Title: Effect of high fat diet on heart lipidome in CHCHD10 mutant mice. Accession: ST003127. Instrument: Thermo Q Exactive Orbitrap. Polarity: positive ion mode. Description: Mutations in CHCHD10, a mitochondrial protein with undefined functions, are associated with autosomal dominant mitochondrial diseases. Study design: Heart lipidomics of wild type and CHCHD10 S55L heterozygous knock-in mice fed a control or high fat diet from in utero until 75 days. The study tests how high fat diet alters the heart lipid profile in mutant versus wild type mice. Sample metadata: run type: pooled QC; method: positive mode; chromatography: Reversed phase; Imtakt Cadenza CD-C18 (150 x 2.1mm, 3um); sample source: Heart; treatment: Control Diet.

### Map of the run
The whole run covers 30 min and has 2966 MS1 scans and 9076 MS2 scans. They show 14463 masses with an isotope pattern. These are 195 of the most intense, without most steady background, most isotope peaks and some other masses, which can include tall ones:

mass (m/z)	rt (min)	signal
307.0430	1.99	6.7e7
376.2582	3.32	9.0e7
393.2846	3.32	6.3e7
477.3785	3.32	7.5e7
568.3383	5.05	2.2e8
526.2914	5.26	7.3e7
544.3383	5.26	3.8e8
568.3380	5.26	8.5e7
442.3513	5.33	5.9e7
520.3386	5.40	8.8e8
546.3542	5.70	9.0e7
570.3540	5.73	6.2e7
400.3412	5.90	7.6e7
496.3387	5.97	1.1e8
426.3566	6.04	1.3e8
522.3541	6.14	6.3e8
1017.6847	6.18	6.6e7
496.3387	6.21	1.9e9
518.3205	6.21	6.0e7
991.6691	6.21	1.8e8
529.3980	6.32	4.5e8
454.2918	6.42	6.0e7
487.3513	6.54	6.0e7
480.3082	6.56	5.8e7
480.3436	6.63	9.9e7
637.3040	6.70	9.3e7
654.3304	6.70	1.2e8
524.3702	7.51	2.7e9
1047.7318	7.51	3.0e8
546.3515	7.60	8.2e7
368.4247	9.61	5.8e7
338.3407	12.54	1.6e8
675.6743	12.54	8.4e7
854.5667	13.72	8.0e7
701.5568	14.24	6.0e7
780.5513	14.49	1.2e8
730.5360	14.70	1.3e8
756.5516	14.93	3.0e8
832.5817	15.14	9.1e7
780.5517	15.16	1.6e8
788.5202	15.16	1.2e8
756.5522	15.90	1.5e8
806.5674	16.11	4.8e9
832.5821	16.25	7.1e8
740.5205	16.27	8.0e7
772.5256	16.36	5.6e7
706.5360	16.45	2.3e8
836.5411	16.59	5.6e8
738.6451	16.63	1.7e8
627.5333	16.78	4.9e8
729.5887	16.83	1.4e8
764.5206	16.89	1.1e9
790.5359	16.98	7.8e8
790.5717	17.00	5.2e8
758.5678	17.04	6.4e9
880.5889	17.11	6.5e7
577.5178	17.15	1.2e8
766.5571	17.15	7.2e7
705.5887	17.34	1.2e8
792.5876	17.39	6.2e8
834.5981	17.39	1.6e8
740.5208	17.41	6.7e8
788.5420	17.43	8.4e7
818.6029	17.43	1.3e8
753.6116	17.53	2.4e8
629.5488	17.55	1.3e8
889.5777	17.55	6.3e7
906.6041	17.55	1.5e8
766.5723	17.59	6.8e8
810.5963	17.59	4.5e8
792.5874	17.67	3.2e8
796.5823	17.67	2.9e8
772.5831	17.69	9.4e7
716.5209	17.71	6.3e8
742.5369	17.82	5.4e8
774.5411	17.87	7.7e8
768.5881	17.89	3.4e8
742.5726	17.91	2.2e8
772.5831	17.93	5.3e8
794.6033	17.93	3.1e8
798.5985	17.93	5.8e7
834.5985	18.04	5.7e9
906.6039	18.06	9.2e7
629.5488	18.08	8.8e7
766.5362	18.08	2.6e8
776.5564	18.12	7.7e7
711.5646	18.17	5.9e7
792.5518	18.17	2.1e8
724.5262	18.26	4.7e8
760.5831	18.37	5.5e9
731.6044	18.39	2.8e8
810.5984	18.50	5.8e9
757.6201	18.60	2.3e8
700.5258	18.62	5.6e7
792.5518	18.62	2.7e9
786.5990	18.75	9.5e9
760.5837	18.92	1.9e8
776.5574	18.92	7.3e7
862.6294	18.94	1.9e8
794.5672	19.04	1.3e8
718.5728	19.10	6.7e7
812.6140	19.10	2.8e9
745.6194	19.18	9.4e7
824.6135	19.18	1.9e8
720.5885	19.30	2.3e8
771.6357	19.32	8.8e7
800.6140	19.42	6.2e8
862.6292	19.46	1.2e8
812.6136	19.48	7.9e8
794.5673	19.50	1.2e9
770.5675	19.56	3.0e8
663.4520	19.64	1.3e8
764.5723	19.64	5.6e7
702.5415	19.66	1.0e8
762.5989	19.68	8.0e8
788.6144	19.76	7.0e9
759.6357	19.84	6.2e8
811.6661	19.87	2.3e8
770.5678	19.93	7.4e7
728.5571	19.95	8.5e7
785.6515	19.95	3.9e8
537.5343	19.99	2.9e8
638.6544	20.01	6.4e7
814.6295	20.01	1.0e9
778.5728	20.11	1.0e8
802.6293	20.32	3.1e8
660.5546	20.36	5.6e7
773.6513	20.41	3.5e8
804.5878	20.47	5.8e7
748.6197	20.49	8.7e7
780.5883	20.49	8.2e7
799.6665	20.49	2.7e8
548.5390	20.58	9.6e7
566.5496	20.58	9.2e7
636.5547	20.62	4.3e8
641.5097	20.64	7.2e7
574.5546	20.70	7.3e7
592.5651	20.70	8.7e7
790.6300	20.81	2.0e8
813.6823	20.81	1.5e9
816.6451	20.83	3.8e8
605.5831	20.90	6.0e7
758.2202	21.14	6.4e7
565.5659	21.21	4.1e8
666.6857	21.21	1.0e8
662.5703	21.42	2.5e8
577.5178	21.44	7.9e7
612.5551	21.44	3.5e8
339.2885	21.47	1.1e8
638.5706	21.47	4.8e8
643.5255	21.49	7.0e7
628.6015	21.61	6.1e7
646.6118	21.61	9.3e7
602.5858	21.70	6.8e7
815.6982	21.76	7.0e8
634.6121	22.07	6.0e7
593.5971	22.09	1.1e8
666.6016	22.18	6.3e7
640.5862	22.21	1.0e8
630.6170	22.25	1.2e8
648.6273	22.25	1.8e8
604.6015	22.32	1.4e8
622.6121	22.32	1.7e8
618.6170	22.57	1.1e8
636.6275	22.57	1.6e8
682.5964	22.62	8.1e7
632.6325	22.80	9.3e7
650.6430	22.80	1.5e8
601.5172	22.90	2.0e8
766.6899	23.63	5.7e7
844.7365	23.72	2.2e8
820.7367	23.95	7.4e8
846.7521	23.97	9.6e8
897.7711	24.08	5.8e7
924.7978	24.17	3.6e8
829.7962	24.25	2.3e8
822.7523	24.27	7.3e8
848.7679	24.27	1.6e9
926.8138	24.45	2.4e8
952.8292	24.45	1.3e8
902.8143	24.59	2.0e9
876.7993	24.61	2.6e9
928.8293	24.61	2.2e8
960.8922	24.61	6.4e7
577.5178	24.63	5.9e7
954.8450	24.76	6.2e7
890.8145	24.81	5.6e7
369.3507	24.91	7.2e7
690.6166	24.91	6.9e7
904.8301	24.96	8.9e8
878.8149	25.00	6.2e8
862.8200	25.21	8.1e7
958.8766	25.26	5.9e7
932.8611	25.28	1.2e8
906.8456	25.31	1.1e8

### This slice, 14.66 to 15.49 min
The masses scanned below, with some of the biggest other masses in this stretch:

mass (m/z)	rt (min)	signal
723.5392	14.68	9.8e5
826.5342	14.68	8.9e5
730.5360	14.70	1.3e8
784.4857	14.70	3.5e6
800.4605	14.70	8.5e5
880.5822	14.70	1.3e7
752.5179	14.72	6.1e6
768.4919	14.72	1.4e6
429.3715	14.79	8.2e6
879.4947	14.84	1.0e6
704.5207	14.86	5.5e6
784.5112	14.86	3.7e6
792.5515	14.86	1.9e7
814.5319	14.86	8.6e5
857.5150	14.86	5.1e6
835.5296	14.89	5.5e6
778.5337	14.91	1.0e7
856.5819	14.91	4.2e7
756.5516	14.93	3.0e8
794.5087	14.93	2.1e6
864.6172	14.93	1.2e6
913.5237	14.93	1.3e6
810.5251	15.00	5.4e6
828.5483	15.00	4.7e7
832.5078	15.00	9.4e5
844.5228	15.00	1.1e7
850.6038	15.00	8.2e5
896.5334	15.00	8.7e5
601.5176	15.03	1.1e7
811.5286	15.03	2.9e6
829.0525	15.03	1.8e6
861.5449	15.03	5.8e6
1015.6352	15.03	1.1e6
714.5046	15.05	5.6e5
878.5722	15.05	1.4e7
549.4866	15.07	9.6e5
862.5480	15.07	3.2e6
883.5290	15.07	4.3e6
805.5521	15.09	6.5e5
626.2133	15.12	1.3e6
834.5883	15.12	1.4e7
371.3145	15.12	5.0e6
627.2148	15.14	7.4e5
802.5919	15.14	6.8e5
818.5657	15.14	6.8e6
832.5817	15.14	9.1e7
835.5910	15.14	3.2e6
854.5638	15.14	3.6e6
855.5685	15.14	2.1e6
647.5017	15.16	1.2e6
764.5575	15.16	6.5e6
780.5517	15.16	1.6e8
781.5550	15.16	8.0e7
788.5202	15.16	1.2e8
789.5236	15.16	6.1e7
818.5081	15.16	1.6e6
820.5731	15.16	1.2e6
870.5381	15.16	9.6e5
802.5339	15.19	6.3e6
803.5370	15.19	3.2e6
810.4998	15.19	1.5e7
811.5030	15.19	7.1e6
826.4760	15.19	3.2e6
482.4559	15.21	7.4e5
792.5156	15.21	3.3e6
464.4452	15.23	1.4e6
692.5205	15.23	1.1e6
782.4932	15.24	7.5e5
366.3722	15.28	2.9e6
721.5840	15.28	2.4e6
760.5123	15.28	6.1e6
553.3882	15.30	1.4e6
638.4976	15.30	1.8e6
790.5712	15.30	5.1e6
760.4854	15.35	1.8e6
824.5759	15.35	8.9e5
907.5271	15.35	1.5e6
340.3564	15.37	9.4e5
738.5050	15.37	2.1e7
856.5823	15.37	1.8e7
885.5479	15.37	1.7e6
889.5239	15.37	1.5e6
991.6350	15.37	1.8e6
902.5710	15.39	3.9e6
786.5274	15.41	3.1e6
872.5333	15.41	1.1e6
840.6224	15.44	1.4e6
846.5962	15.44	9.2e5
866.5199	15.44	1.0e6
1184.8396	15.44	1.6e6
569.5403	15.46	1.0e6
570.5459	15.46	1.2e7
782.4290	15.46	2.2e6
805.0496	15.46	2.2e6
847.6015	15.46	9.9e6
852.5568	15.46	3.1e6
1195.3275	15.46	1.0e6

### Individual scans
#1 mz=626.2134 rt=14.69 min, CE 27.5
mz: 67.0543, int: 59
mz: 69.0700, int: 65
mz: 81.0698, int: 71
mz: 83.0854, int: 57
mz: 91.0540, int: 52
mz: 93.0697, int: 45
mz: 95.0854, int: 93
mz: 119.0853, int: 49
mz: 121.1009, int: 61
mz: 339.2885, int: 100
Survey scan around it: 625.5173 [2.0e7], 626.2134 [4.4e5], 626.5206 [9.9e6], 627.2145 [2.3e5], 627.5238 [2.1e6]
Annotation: Fragments with one fitting formula: 121.1009 C9H13+, 119.0853 C9H11+, 95.0854 C7H11+, 93.0697 C7H9+, 91.0540 C7H7+, 83.0854 C6H11+, 81.0698 C6H9+, 69.0700 C5H9+, 67.0543 C5H7+. The spectrum may be mixed.

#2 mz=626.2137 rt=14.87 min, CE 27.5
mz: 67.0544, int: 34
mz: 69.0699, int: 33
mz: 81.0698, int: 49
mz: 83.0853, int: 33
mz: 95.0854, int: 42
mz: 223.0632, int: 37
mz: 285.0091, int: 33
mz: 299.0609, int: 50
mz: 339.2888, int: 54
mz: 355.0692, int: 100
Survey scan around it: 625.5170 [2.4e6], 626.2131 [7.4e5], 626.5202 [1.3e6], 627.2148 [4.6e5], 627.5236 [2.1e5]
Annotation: Reads as siloxane background ion. This scan alone may not settle the call. The spectrum may be mixed.

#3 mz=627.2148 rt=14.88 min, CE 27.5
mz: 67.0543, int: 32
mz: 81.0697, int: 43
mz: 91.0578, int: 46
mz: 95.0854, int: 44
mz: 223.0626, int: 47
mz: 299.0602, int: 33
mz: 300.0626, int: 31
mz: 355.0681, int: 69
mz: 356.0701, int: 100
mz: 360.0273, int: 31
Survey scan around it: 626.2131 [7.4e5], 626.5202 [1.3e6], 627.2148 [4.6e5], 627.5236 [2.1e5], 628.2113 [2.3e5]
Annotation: Fragments with one fitting formula: 95.0854 C7H11+, 81.0697 C6H9+, 67.0543 C5H7+. The spectrum may be mixed.

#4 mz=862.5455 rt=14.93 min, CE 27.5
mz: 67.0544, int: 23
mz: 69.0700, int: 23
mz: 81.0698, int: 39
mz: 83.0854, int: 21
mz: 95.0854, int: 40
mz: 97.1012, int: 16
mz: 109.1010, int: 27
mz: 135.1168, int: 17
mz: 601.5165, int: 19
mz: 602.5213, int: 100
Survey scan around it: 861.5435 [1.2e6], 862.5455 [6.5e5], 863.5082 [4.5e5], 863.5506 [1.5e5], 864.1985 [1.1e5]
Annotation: Fragments with one fitting formula: 135.1168 C10H15+, 109.1010 C8H13+, 97.1012 C7H13+, 95.0854 C7H11+, 83.0854 C6H11+, 81.0698 C6H9+, 69.0700 C5H9+, 67.0544 C5H7+.

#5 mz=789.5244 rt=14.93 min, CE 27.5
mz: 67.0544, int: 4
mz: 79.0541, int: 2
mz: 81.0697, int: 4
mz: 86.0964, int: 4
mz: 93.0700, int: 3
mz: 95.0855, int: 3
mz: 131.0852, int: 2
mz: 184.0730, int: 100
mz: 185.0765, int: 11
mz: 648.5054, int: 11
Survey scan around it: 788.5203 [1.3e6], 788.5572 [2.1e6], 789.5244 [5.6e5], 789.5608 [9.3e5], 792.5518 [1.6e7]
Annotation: Ion formula C45H75NO8P+; adduct and structure open. The selected precursor is its M+1 isotope peak. The spectrum may be mixed.

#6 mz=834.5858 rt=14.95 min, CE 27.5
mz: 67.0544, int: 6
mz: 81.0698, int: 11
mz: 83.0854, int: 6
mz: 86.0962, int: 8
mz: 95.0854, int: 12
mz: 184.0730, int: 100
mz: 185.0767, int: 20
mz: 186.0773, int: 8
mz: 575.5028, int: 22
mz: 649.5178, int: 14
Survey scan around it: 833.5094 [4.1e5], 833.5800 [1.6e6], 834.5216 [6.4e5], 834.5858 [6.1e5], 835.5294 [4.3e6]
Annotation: Likely the lipid PC 36:2;O3 (C44H84NO11P, [M+H]+). This scan alone may not settle the call. The spectrum may be mixed.
Peak assignments:
  m/z 67.0544 C5H7+
  m/z 81.0698 C6H9+
  m/z 83.0854 C6H11+
  m/z 86.0962 C5H12N+
  m/z 95.0854 C7H11+
  m/z 575.5028 C37H67O4+

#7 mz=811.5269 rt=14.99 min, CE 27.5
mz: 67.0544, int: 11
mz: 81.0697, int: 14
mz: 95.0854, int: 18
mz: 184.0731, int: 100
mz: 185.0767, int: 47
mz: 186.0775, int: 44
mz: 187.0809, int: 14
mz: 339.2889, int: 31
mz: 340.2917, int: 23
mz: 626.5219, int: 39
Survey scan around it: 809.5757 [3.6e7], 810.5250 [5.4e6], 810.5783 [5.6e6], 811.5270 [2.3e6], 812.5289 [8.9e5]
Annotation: Ion formula C44H77NO10P+; adduct and structure open. The selected precursor is its M+1 isotope peak.

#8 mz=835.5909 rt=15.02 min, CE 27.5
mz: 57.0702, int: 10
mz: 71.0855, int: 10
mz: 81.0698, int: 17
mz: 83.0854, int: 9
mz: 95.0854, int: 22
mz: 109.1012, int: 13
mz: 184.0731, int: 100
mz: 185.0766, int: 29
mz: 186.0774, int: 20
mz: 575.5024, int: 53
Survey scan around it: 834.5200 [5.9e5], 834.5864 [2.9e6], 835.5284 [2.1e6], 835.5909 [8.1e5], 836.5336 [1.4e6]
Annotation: Tentative composition C47H84N2O8P+. The spectrum may be mixed.
Peak assignments:
  m/z 57.0702 C4H9+
  m/z 71.0855 C5H11+
  m/z 81.0698 C6H9+
  m/z 83.0854 C6H11+
  m/z 95.0854 C7H11+
  m/z 109.1012 C8H13+
  m/z 575.5024 C37H67O4+

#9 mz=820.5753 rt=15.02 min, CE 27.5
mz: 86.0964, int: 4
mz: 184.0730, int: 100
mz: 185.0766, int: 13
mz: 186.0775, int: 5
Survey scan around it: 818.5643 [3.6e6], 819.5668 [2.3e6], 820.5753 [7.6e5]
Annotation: Tentative composition C47H81NO8P+.

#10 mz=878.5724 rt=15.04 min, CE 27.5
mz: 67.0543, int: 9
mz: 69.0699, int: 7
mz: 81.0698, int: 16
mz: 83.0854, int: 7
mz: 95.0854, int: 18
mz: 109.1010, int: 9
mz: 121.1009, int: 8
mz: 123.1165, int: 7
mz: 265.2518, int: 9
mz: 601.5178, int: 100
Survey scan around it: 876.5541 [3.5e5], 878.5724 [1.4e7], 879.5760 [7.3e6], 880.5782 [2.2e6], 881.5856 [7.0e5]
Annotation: C45H85NO13P+; most likely C45H81O13P as [M+NH4]+. No structure assigned.
Peak assignments:
  m/z 67.0543 C5H7+
  m/z 69.0699 C5H9+
  m/z 81.0698 C6H9+
  m/z 83.0854 C6H11+
  m/z 95.0854 C7H11+
  m/z 109.1010 C8H13+
  m/z 121.1009 C9H13+
  m/z 123.1165 C9H15+
  m/z 265.2518 C18H33O+
  m/z 601.5178 C39H69O4+

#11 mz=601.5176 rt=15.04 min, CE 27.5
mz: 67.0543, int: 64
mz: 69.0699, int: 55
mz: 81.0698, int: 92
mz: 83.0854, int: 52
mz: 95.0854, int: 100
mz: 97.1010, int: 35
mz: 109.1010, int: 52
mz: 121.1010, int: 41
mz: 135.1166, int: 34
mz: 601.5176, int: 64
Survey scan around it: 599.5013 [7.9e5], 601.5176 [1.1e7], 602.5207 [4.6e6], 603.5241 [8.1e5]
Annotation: Ion formula C39H69O4+; adduct and structure open.
Peak assignments:
  m/z 67.0543 C5H7+
  m/z 69.0699 C5H9+
  m/z 81.0698 C6H9+
  m/z 83.0854 C6H11+
  m/z 95.0854 C7H11+
  m/z 97.1010 C7H13+
  m/z 109.1010 C8H13+
  m/z 121.1010 C9H13+
  m/z 135.1166 C10H15+
  m/z 601.5176 C39H69O4+ (precursor)

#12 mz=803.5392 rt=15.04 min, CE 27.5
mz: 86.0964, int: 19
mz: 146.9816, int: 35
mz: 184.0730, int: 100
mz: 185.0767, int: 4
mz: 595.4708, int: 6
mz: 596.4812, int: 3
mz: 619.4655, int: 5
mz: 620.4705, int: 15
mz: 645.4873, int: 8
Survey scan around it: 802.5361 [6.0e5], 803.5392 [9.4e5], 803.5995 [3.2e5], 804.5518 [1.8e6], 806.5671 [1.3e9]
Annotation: Tentative composition C44H78NNaO8P+. The selected precursor is its M+1 isotope peak.

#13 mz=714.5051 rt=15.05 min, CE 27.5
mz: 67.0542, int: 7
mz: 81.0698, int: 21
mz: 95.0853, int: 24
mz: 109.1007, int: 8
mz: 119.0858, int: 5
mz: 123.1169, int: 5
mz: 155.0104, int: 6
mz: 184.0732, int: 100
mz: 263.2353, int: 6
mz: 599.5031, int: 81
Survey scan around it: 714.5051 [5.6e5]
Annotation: Tentative composition C39H73NO8P+. This spectrum alone may not be enough to confirm it.
Peak assignments:
  m/z 67.0542 C5H7+
  m/z 81.0698 C6H9+
  m/z 95.0853 C7H11+
  m/z 109.1007 C8H13+
  m/z 119.0858 C9H11+
  m/z 123.1169 C9H15+
  m/z 155.0104 C3H8O5P+

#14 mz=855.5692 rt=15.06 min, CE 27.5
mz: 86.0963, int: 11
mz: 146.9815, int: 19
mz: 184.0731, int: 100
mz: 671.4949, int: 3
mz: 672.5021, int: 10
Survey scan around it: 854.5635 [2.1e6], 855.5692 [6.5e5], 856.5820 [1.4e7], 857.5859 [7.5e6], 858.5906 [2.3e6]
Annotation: Ion formula C48H82NNaO8P+; adduct and structure open. The selected precursor is its M+1 isotope peak.

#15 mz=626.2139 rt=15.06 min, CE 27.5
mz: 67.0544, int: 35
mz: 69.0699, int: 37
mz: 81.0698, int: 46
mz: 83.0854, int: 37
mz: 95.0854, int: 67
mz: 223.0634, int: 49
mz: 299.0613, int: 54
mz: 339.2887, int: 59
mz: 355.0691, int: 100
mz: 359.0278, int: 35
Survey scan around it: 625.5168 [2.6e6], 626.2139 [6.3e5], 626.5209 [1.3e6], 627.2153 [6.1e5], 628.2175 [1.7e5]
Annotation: Reads as siloxane background ion. This scan alone may not settle the call. The spectrum may be mixed.

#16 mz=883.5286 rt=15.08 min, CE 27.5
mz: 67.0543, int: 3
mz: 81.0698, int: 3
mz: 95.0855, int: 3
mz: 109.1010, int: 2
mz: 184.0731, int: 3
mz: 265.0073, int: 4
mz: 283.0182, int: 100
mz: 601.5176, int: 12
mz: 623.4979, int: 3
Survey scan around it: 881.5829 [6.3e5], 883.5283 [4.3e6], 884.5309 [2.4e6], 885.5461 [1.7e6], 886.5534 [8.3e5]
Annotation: Appears at about the same time as scan 10, and the two masses fit one molecule, C45H81O13P, as [M+NH4]+ there and [M+Na]+ here. So this ion is probably C45H81NaO13P+.
Peak assignments:
  m/z 265.0073 C6H11NaO8P+
  m/z 283.0182 C6H13NaO9P+

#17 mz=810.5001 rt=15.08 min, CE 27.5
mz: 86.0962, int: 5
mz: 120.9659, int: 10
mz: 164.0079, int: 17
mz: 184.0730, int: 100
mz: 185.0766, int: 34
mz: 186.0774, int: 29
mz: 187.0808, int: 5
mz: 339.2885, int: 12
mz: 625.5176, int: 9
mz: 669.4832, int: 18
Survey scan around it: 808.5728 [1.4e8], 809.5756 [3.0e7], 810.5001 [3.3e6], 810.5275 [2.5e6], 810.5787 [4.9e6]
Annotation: Tentative composition C45H74NNaO8P+. Likely class: Glycerophospholipids. The spectrum may be mixed.
Peak assignments:
  m/z 86.0962 C5H12N+
  m/z 164.0079 C2H8NNaO4P+
  m/z 339.2885 C21H39O3+
  m/z 669.4832 C43H66NaO4+

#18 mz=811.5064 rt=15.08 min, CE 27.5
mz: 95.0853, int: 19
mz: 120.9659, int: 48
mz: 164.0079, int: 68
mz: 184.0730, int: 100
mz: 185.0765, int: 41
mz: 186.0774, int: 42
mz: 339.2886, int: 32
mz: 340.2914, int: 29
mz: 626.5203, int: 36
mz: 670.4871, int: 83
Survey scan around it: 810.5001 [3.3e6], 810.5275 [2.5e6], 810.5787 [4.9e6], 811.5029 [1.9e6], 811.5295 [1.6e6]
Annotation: Tentative composition C45H74NNaO8P+. Likely class: Glycerophospholipids. The selected precursor is its M+1 isotope peak.

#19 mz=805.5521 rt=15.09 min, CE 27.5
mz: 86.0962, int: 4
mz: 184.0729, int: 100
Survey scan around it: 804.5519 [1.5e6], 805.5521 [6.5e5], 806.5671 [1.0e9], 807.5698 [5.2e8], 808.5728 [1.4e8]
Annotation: Likely the lipid PC 38:7 (C46H78NO8P, [M+H]+). The selected precursor is its M+1 isotope peak.

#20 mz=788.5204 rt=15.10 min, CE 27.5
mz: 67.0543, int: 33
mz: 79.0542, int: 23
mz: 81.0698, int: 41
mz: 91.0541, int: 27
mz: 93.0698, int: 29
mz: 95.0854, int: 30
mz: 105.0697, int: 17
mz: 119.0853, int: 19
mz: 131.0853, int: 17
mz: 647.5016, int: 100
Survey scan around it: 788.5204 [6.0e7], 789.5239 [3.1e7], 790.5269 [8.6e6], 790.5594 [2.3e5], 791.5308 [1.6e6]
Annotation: Appears at about the same time as scan 17, and together they fit one molecule, C45H74NO8P, as [M+Na]+ there and [M+H]+ here. That would make the ion C45H75NO8P+.
Peak assignments:
  m/z 67.0543 C5H7+
  m/z 79.0542 C6H7+
  m/z 81.0698 C6H9+
  m/z 91.0541 C7H7+
  m/z 93.0698 C7H9+
  m/z 95.0854 C7H11+
  m/z 105.0697 C8H9+
  m/z 119.0853 C9H11+
  m/z 131.0853 C10H11+
  m/z 647.5016 C43H67O4+

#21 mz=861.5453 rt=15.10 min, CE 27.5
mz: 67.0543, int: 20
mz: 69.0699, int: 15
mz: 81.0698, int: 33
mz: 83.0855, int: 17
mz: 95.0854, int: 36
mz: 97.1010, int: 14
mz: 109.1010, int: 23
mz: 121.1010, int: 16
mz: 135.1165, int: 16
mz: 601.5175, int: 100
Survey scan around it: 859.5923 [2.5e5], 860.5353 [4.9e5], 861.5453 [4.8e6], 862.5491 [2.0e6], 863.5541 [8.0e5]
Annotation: Appears at about the same time as scan 10, and together they fit one molecule, C45H81O13P, as [M+NH4]+ there and [M+H]+ here. The ion is then C45H82O13P+.
Peak assignments:
  m/z 67.0543 C5H7+
  m/z 69.0699 C5H9+
  m/z 81.0698 C6H9+
  m/z 83.0855 C6H11+
  m/z 95.0854 C7H11+
  m/z 97.1010 C7H13+
  m/z 109.1010 C8H13+
  m/z 121.1010 C9H13+
  m/z 135.1165 C10H15+
  m/z 601.5175 C39H69O4+

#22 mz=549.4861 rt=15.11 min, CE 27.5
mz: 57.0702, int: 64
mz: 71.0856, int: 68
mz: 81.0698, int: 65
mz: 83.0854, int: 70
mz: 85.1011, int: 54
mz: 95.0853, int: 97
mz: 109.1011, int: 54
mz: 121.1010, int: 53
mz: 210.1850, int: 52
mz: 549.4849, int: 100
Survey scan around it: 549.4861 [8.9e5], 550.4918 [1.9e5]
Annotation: Ion formula C35H65O4+; adduct and structure open.
Peak assignments:
  m/z 57.0702 C4H9+
  m/z 71.0856 C5H11+
  m/z 81.0698 C6H9+
  m/z 83.0854 C6H11+
  m/z 85.1011 C6H13+
  m/z 95.0853 C7H11+
  m/z 109.1011 C8H13+
  m/z 121.1010 C9H13+
  m/z 549.4849 C35H65O4+ (precursor)

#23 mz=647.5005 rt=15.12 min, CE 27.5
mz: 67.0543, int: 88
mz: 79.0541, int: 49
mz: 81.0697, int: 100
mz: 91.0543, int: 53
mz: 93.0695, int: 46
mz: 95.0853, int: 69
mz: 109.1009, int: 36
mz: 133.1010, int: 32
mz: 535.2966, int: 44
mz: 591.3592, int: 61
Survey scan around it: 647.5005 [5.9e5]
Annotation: C43H67O4+; most likely C43H68O5 as [M+H-H2O]+. No structure assigned. This scan alone may not settle the call.
Peak assignments:
  m/z 67.0543 C5H7+
  m/z 79.0541 C6H7+
  m/z 81.0697 C6H9+
  m/z 91.0543 C7H7+
  m/z 93.0695 C7H9+
  m/z 95.0853 C7H11+
  m/z 109.1009 C8H13+
  m/z 133.1010 C10H13+

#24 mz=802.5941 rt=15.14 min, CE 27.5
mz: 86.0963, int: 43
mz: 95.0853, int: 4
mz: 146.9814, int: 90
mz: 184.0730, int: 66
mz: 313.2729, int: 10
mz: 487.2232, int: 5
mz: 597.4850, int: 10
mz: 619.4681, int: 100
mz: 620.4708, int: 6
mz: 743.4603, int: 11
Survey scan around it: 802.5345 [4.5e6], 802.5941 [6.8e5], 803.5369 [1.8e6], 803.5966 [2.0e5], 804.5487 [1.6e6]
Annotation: Tentatively the lipid PC 36:2;O (C44H84NO9P, [M+H]+). This spectrum alone may not be enough to confirm it. The spectrum may be mixed.
Peak assignments:
  m/z 86.0963 C5H12N+
  m/z 313.2729 C19H37O3+
  m/z 597.4850 C32H70O7P+
  m/z 619.4681 C34H68O7P+

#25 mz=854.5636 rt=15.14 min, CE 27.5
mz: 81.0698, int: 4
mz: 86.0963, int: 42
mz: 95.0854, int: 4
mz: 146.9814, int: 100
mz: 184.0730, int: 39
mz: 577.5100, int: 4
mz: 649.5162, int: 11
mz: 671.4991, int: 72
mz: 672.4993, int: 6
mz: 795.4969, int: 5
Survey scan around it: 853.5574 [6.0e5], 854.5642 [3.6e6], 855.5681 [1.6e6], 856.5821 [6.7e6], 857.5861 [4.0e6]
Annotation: C48H82NNaO8P+; most likely C48H82NO8P as [M+Na]+. No structure assigned. Likely class: Glycerophospholipids.
Peak assignments:
  m/z 81.0698 C6H9+
  m/z 86.0963 C5H12N+
  m/z 146.9814 C2H5NaO4P+

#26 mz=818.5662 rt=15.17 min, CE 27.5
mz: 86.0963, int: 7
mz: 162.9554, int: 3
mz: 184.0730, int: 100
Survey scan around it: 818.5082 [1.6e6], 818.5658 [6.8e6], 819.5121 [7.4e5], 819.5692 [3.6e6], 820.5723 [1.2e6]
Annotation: Ion formula C47H81NO8P+; adduct and structure open.
Peak assignments:
  m/z 86.0963 C5H12N+

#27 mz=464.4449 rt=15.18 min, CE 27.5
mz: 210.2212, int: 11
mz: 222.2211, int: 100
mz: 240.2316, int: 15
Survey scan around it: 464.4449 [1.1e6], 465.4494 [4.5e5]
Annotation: Tentatively the lipid Cer 30:1;O2 (C30H59NO3, [M+H-H2O]+).
Peak assignments:
  m/z 210.2212 C14H28N+
  m/z 222.2211 C15H28N+
  m/z 240.2316 C15H30NO+

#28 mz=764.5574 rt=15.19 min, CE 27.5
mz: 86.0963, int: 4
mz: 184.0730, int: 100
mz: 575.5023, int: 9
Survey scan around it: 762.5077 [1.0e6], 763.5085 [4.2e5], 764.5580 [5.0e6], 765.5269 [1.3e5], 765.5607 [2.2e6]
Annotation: Level 3: PC O-36:6 | C44H78NO7P | [M+H]+.
Peak assignments:
  m/z 575.5023 C37H67O4+

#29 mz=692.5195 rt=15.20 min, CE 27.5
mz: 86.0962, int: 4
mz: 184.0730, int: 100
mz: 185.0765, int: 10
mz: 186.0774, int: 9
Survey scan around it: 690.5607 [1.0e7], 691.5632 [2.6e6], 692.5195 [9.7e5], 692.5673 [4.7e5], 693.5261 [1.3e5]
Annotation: [M+H]+ of PC 29:0, C37H74NO8P (rule-based lipid annotation).

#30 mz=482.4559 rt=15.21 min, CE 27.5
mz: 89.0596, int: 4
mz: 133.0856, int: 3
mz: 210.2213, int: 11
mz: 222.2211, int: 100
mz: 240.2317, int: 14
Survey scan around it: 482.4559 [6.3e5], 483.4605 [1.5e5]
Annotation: Likely the lipid Cer 30:1;O2 (C30H59NO3, [M+H]+).
Peak assignments:
  m/z 210.2213 C14H28N+
  m/z 222.2211 C15H28N+
  m/z 240.2317 C15H30NO+

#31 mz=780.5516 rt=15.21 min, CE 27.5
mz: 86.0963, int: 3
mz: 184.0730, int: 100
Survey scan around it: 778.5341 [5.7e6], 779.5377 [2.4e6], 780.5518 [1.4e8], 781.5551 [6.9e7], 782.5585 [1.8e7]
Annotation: C44H79NO8P+; most likely C44H78NO8P as [M+H]+. No structure assigned.

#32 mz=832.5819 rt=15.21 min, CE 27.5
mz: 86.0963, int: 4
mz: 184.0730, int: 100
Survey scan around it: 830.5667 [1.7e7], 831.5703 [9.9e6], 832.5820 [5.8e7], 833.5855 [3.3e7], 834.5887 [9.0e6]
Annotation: Comes out with scan 25, and together they fit one molecule, C48H82NO8P, as [M+Na]+ there and [M+H]+ here. The ion is then C48H83NO8P+.

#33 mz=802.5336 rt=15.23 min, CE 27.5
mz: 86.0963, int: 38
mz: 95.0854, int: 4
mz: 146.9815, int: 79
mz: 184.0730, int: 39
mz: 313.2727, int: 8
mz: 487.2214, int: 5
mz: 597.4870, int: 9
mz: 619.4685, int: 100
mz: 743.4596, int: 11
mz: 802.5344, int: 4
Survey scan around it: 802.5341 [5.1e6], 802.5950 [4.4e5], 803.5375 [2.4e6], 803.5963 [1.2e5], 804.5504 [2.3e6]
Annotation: Comes out with scan 31, and the two masses fit one molecule, C44H78NO8P, as [M+H]+ there and [M+Na]+ here. So this ion is probably C44H78NNaO8P+.
Peak assignments:
  m/z 86.0963 C5H12N+
  m/z 146.9815 C2H5NaO4P+
  m/z 313.2727 C19H37O3+
  m/z 487.2214 C25H37NaO6P+
  m/z 597.4870 C39H65O4+
  m/z 743.4596 C41H69NaO8P+ loss of C3H9N
  m/z 802.5344 C44H78NNaO8P+ (precursor)

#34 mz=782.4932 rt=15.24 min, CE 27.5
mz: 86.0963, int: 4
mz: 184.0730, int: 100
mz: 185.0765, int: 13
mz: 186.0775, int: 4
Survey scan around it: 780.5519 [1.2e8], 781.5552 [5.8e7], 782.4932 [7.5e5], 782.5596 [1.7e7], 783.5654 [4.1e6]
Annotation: Tentative composition C42H73NO10P+. The spectrum may be mixed.
Peak assignments:
  m/z 86.0963 C5H12N+

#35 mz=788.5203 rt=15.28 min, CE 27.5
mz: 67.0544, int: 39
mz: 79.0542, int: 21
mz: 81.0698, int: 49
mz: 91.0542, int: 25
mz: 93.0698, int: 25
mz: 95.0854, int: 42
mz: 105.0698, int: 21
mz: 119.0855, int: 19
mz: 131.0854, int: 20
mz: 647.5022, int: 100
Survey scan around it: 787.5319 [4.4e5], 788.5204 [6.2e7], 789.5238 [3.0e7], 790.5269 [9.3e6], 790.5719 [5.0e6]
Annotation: This mass peaks at the same time as that of scan 17, and together they fit one molecule, C45H74NO8P, as [M+Na]+ there and [M+H]+ here. The ion is then C45H75NO8P+.
Peak assignments:
  m/z 67.0544 C5H7+
  m/z 79.0542 C6H7+
  m/z 81.0698 C6H9+
  m/z 91.0542 C7H7+
  m/z 93.0698 C7H9+
  m/z 95.0854 C7H11+
  m/z 105.0698 C8H9+
  m/z 119.0855 C9H11+
  m/z 131.0854 C10H11+
  m/z 647.5022 C43H67O4+

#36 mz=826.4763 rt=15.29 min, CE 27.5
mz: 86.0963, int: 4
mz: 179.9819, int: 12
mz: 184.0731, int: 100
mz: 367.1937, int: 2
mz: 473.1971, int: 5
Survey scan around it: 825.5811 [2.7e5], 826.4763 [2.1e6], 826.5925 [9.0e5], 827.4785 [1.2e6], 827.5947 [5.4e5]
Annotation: This mass peaks at the same time as that of scan 17, and together they fit one molecule, C45H74NO8P, as [M+Na]+ there and [M+K]+ here. Likely the lipid PE 40:8 (C45H74NO8P, [M+K]+). Another ion of the same compound would help confirm this.
Peak assignments:
  m/z 179.9819 C2H8KNO4P+

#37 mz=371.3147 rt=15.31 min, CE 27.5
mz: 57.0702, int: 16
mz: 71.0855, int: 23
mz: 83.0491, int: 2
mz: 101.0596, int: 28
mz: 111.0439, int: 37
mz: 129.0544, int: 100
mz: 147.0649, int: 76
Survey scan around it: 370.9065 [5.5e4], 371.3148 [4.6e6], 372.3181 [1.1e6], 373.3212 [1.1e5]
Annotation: [M+H]+, C22H42O4, CCCCC(CC)COC(=O)CCCCC(=O)OCC(CC)CCCC, Di(2-ethylhexyl) adipate [level 2].
Peak assignments:
  m/z 57.0702 C4H9+ (piece *CCCC)
  m/z 71.0855 C5H11+
  m/z 101.0596 C5H9O2+
  m/z 111.0439 C6H7O2+
  m/z 129.0544 C6H9O3+
  m/z 147.0649 C6H11O4+

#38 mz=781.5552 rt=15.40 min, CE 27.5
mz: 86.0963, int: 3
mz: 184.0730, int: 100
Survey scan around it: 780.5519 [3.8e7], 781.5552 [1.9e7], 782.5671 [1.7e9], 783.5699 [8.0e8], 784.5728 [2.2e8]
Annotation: [M+H]+ of PC 36:5, C44H78NO8P. The selected precursor is its M+1 isotope peak.

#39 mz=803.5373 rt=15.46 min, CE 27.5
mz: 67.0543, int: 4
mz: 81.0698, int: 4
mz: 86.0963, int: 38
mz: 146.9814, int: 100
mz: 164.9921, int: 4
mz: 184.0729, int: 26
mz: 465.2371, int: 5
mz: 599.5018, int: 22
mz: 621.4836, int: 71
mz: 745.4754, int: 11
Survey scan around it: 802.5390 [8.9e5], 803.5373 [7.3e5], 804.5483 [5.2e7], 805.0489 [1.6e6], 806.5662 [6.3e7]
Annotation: Tentatively the lipid PC 36:5 (C44H78NO8P, [M+Na]+). The selected precursor is its M+1 isotope peak.

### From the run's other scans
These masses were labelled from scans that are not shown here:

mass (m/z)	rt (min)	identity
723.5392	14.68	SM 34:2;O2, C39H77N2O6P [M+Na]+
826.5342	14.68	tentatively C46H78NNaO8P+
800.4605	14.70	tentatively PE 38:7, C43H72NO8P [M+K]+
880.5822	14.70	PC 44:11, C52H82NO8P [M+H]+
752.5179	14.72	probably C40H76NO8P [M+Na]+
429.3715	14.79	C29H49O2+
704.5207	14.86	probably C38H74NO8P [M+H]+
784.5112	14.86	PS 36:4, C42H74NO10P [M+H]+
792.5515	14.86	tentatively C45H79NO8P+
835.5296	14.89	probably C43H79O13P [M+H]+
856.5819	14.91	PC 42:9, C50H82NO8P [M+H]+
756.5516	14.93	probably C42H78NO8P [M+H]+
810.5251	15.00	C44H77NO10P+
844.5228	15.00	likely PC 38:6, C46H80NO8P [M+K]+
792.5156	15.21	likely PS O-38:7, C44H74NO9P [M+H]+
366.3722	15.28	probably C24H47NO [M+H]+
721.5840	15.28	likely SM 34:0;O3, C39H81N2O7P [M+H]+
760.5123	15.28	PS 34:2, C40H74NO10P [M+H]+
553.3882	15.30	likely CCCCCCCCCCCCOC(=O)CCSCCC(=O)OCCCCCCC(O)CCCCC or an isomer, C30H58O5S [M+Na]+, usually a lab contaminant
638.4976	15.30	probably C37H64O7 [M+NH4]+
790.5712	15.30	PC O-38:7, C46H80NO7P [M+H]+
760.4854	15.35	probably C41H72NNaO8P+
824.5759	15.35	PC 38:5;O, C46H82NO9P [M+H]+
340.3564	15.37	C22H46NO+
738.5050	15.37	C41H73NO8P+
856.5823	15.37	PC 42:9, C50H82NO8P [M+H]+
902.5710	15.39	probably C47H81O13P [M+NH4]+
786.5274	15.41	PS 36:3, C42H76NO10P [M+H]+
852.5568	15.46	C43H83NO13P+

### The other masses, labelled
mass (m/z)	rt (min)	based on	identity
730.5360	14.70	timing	probably [M+H]+ of the molecule that gives 752.5179 (C40H76NO8P)
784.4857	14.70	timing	probably [M+Na]+ of the molecule that gives 800.4605 (tentatively PE 38:7)
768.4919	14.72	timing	probably [M+K]+ of the molecule that gives 752.5179 (C40H76NO8P)
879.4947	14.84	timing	probably [M+2Na-H]+ of the molecule that gives 835.5296 (C43H79O13P)
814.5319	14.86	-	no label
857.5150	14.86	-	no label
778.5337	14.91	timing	probably [M+Na]+ of the molecule that gives 756.5516 (C42H78NO8P)
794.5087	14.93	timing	probably [M+K]+ of the molecule that gives 756.5516 (C42H78NO8P)
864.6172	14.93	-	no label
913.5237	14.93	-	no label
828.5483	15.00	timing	probably [M+Na]+ of the molecule that gives 844.5228 (likely PC 38:6)
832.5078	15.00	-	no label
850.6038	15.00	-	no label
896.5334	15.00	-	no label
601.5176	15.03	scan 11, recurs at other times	C39H69O4+ (perhaps background, or a peak's tail)
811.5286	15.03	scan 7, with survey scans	probably an isotope peak of 810.5251
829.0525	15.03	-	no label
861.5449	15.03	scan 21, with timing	probably [M+H]+ of the molecule that gives 878.5722 (C45H81O13P)
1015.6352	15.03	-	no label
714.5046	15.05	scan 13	tentatively C39H73NO8P+
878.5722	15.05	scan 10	probably C45H81O13P [M+NH4]+
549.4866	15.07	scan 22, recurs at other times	C35H65O4+ (perhaps background, or a peak's tail)
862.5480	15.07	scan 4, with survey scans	probably an isotope peak of 861.5449
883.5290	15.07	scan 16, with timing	probably [M+Na]+ of the molecule that gives 878.5722 (C45H81O13P)
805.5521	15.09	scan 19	perhaps an isotope peak of C46H79NO8P+
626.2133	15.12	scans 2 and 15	probably a siloxane background ion
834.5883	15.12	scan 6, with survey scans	probably an isotope peak of 832.5817, and not the ion that its scan alone suggests
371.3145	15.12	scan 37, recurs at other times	putatively Di(2-ethylhexyl) adipate, C22H42O4 [M+H]+, usually a lab contaminant (perhaps background, or a peak's tail)
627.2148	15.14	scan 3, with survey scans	probably an isotope peak of 626.2133
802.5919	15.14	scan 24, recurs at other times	tentatively PC 36:2;O, C44H84NO9P [M+H]+ (the spectrum may be mixed) (perhaps background, or a peak's tail)
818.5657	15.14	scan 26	C47H81NO8P+
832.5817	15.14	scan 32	probably C48H82NO8P [M+H]+
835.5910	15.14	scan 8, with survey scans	probably an isotope peak of 832.5817, and not the ion that its scan alone suggests
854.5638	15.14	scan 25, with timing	probably [M+Na]+ of the molecule that gives 832.5817 (C48H82NO8P)
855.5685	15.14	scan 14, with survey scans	probably an isotope peak of 854.5638
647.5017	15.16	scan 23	probably C43H68O5 [M+H-H2O]+
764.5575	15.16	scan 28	PC O-36:6, C44H78NO7P [M+H]+
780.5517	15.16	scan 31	probably C44H78NO8P [M+H]+
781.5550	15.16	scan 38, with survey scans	probably an isotope peak of 780.5517
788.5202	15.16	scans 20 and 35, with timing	probably [M+H]+ of the molecule that gives 826.4760 (likely PE 40:8)
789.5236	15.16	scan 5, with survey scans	probably an isotope peak of 788.5202
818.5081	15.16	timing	probably [M+K]+ of the molecule that gives 780.5517 (C44H78NO8P)
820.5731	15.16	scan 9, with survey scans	probably an isotope peak of 818.5657
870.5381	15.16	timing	probably [M+K]+ of the molecule that gives 832.5817 (C48H82NO8P)
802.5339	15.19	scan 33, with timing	probably [M+Na]+ of the molecule that gives 780.5517 (C44H78NO8P)
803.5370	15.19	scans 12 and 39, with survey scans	probably an isotope peak of 802.5339
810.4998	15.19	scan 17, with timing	probably [M+Na]+ of the molecule that gives 826.4760 (likely PE 40:8)
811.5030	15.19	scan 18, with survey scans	probably an isotope peak of 810.4998
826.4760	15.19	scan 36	likely PE 40:8, C45H74NO8P [M+K]+
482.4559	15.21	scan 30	likely Cer 30:1;O2, C30H59NO3 [M+H]+
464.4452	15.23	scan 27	tentatively Cer 30:1;O2, C30H59NO3 [M+H-H2O]+
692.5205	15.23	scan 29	PC 29:0, C37H74NO8P [M+H]+
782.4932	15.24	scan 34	tentatively C42H73NO10P+ (the spectrum may be mixed)
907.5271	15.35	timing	probably [M+Na]+ of the molecule that gives 902.5710 (C47H81O13P)
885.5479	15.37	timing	probably [M+H]+ of the molecule that gives 902.5710 (C47H81O13P)
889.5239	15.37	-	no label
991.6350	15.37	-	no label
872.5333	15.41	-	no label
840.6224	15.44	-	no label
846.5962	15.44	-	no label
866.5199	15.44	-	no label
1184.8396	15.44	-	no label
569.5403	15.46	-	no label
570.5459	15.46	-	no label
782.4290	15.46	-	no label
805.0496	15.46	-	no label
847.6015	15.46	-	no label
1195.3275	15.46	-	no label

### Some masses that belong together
- At 14.70 min, 2 masses probably come from one molecule, tentatively PE 38:7 (C43H72NO8P): 800.4605 [M+K]+ and 784.4857 [M+Na]+.
- At 14.72 min, 3 masses probably come from one molecule, C40H76NO8P: 752.5179 [M+Na]+, 730.5360 [M+H]+ and 768.4919 [M+K]+.
- At 14.89 min, 2 masses probably come from one molecule, C43H79O13P: 835.5296 [M+H]+ and 879.4947 [M+2Na-H]+.
- At 14.93 min, 3 masses probably come from one molecule, C42H78NO8P: 756.5516 [M+H]+, 778.5337 [M+Na]+ and 794.5087 [M+K]+.
- At 15.00 min, 2 masses probably come from one molecule, likely PC 38:6 (C46H80NO8P): 844.5228 [M+K]+ and 828.5483 [M+Na]+.
- At 15.05 min, 3 masses probably come from one molecule, C45H81O13P: 878.5722 [M+NH4]+, 861.5449 [M+H]+ and 883.5290 [M+Na]+.
- At 15.14 min, 3 masses probably come from one molecule, C48H82NO8P: 832.5817 [M+H]+, 854.5638 [M+Na]+ and 870.5381 [M+K]+.
- At 15.16 min, 3 masses probably come from one molecule, C44H78NO8P: 780.5517 [M+H]+, 802.5339 [M+Na]+ and 818.5081 [M+K]+.
- At 15.19 min, 3 masses probably come from one molecule, likely PE 40:8 (C45H74NO8P): 826.4760 [M+K]+, 788.5202 [M+H]+ and 810.4998 [M+Na]+.
- At 15.39 min, 3 masses probably come from one molecule, C47H81O13P: 902.5710 [M+NH4]+, 885.5479 [M+H]+ and 907.5271 [M+Na]+.